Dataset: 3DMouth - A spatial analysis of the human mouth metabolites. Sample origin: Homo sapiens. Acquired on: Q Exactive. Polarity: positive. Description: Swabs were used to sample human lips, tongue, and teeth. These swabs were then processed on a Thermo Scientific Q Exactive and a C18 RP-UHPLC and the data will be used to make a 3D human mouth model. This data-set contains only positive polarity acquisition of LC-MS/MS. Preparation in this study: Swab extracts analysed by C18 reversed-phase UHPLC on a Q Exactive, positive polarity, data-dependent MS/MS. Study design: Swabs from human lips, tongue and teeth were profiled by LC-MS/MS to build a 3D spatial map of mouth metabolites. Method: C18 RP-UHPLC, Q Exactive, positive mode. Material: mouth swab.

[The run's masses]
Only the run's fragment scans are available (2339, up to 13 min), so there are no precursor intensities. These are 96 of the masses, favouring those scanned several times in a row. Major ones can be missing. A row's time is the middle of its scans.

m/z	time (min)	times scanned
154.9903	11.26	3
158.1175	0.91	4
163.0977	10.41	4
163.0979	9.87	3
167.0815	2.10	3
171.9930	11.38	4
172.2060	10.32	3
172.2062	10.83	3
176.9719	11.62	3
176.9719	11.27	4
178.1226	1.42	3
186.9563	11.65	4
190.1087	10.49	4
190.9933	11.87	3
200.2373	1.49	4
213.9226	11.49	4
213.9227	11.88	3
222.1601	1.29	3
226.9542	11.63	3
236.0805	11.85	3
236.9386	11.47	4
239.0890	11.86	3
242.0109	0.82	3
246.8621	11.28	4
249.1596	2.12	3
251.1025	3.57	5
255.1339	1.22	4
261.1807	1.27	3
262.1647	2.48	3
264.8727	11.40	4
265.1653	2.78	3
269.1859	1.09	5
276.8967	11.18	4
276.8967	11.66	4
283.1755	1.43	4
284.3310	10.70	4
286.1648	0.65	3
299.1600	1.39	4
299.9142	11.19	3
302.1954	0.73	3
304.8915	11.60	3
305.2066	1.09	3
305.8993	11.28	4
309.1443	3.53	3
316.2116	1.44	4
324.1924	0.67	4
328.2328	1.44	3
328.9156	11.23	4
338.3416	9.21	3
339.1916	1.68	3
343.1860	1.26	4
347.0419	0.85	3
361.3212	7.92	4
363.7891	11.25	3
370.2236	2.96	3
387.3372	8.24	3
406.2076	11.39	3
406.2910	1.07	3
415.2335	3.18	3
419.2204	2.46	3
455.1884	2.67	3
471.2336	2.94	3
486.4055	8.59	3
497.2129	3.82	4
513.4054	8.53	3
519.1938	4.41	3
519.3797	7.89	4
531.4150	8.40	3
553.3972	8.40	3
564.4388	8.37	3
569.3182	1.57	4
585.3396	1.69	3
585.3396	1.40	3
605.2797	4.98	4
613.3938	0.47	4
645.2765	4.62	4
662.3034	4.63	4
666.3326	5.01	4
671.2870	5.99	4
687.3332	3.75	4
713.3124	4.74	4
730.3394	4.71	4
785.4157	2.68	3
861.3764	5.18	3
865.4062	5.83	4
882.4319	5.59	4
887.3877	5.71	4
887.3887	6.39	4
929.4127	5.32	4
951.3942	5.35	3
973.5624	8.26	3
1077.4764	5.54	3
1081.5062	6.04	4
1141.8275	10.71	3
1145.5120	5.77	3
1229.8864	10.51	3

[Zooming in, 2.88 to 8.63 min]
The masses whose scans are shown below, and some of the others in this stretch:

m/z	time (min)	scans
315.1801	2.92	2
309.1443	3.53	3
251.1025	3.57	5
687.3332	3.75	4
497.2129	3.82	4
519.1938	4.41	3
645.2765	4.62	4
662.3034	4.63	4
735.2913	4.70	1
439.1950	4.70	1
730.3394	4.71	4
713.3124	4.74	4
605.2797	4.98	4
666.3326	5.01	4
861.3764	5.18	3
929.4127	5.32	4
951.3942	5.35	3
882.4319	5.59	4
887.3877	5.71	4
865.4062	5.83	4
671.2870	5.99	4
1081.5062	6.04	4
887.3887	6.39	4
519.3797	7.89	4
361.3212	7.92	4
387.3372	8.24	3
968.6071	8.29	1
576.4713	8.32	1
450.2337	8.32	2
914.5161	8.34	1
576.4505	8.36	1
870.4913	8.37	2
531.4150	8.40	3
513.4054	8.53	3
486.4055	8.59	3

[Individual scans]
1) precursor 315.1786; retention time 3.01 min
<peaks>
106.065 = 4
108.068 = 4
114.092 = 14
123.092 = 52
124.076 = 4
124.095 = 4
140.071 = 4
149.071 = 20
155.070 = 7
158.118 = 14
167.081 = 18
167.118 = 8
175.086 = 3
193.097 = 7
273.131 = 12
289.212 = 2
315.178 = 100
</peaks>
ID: Composition C14H28NaO6+; not identified further. Another ion of the same compound would help confirm this. Some main peaks are unassigned, so the spectrum may be mixed.

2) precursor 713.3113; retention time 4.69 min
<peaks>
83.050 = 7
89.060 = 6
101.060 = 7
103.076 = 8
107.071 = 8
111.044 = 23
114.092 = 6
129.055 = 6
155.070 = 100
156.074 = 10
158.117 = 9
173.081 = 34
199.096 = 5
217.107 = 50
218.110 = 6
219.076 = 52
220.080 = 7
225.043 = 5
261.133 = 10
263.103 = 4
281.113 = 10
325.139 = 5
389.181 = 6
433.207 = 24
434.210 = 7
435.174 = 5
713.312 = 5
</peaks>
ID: By mass alone: 107.071 C4H11O3+, 89.060 C4H9O2+.

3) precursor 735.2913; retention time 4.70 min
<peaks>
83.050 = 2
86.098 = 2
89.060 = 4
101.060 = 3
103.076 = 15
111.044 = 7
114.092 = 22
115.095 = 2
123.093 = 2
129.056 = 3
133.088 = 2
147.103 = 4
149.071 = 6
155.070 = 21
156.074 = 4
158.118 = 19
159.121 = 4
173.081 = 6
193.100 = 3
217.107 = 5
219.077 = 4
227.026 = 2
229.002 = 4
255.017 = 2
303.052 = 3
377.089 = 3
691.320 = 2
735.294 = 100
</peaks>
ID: By mass alone: 89.060 C4H9O2+, 86.098 C5H12N+. Possible markers: 89.060 (polyethylene glycol unit).

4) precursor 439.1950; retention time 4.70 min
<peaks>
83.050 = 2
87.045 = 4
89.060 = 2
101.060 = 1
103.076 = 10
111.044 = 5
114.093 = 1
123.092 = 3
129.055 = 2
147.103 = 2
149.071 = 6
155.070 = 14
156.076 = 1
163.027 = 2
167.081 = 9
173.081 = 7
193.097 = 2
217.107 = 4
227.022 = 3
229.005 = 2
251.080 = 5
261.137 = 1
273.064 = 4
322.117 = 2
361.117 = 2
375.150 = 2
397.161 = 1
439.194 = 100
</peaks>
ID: Tentative composition C20H32NaO9+. Another ion of the same compound would help confirm this.
Assigned peaks:
  439.194: C20H32NaO9+ precursor
  129.055: C6H9O3+
  111.044: C6H7O2+
  103.076: C5H11O2+
  101.060: C5H9O2+
  89.060: C4H9O2+
  87.045: C4H7O2+
  83.050: C5H7O+

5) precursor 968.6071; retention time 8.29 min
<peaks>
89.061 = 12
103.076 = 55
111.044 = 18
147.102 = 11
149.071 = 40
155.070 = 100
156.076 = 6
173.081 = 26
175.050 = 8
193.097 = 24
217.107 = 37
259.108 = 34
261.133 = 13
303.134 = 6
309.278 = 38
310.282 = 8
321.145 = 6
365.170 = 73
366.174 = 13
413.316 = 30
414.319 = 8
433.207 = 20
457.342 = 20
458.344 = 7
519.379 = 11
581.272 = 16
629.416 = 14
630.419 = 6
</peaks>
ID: By mass alone: 89.061 C4H9O2+.

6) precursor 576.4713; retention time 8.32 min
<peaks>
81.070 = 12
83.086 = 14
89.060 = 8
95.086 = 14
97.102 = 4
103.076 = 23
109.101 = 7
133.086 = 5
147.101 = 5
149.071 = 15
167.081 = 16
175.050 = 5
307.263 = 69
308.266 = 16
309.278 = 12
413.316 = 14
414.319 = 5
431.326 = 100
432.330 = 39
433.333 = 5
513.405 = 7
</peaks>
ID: By mass alone: 109.101 C8H13+, 95.086 C7H11+, 89.060 C4H9O2+, 83.086 C6H11+, 81.070 C6H9+.

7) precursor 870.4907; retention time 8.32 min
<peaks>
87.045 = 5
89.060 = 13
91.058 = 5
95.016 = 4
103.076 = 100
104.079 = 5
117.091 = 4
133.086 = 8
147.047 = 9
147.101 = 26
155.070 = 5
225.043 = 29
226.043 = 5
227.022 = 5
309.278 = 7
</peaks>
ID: By mass alone: 89.060 C4H9O2+, 87.045 C4H7O2+.

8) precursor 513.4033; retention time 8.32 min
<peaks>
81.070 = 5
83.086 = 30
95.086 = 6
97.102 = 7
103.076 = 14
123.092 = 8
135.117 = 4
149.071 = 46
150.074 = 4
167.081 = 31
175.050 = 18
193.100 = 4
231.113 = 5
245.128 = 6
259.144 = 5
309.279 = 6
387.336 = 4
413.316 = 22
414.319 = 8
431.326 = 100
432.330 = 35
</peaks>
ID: Tentative composition C32H53N2O3+.
Assigned peaks:
  431.326: C26H43N2O3+ (loss of C6H10)
  413.316: C26H41N2O2+ (loss of C6H12O)
  387.336: C25H43N2O+ (loss of C7H10O2)
  309.279: C20H37O2+
  259.144: C15H19N2O2+
  245.128: C14H17N2O2+
  231.113: C13H15N2O2+
  175.050: C9H7N2O2+
  167.081: C8H11N2O2+
  149.071: C8H9N2O+
  135.117: C10H15+
  123.092: C7H11N2+
  103.076: C5H11O2+
  97.102: C7H13+
  95.086: C7H11+
  83.086: C6H11+
  81.070: C6H9+

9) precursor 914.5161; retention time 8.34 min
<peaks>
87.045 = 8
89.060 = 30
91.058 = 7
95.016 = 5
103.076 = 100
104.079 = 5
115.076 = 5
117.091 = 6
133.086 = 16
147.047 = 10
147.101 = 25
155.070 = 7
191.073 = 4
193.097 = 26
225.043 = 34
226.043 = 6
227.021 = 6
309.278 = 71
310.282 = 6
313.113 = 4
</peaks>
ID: By mass alone: 89.060 C4H9O2+, 87.045 C4H7O2+. Possible markers: 89.060 (polyethylene glycol unit).

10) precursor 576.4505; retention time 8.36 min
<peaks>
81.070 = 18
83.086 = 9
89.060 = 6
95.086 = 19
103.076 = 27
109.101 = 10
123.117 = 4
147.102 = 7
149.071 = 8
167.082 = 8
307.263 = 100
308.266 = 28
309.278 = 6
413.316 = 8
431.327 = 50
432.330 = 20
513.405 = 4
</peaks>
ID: By mass alone: 109.101 C8H13+, 95.086 C7H11+, 89.060 C4H9O2+, 83.086 C6H11+, 81.070 C6H9+.

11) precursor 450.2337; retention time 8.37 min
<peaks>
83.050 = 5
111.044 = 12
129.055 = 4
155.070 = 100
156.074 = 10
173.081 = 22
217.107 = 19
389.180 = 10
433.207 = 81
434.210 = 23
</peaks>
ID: Likely 1,4,7,14,17,20-hexaoxacyclohexacosane-8,13,21,26-tetrone, O=C1CCCCC(=O)OCCOCCOC(=O)CCCCC(=O)OCCOCCO1 (C20H32O10, [M+NH4]+).
Chance of each structure for C20H32O10 [M+NH4]+:
  1,4,7,14,17,20-hexaoxacyclohexacosane-8,13,21,26-tetrone, O=C1CCCCC(=O)OCCOCCOC(=O)CCCCC(=O)OCCOCCO1 (74%)
  none of these (26%)
Assigned peaks:
  433.207: C20H33O10+ (loss of NH3)
  389.180: C18H29O9+ (loss of C2H7NO)
  129.055: C6H9O3+
  111.044: C6H7O2+
  83.050: C5H7O+

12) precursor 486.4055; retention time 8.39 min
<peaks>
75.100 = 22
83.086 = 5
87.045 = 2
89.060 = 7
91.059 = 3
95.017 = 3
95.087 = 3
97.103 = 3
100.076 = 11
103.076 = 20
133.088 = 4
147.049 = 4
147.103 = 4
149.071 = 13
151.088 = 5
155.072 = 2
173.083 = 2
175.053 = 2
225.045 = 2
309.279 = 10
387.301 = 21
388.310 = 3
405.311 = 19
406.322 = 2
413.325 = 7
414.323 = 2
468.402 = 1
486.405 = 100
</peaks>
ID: By mass alone: 95.087 C7H11+, 89.060 C4H9O2+, 87.045 C4H7O2+, 83.086 C6H11+. Possible markers: 89.060 (polyethylene glycol unit).

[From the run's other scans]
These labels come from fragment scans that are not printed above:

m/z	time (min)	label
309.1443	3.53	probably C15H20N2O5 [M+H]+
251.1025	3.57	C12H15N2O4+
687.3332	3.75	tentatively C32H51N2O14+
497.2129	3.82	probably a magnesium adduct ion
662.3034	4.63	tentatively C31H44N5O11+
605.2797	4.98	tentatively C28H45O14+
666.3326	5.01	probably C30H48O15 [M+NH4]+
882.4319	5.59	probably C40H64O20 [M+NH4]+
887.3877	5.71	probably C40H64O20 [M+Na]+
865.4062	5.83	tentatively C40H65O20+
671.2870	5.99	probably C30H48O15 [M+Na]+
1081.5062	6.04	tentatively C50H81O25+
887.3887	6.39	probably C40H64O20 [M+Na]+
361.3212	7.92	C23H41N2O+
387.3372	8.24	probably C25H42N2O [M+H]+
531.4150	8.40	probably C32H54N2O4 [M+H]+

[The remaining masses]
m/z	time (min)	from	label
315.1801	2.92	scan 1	probably C14H28NaO6+ (the spectrum may be mixed)
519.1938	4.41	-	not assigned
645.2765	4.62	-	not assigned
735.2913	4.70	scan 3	not assigned
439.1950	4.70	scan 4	tentatively C20H32NaO9+
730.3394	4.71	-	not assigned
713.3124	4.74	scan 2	not assigned
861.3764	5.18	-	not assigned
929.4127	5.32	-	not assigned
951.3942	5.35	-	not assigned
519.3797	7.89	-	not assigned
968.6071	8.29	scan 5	not assigned
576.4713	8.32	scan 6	not assigned
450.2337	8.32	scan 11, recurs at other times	likely 1,4,7,14,17,20-hexaoxacyclohexacosane-8,13,21,26-tetrone, C20H32O10 [M+NH4]+, usually a lab contaminant (perhaps background, or a peak's tail)
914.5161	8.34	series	likely a PEG-type polymer or detergent, one of a series 44.026 Da apart in neutral mass
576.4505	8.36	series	likely a PEG-type polymer or detergent, one of a series 44.026 Da apart in neutral mass
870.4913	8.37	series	likely a PEG-type polymer or detergent, one of a series 44.026 Da apart in neutral mass
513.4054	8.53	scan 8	tentatively C32H53N2O3+
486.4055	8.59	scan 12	not assigned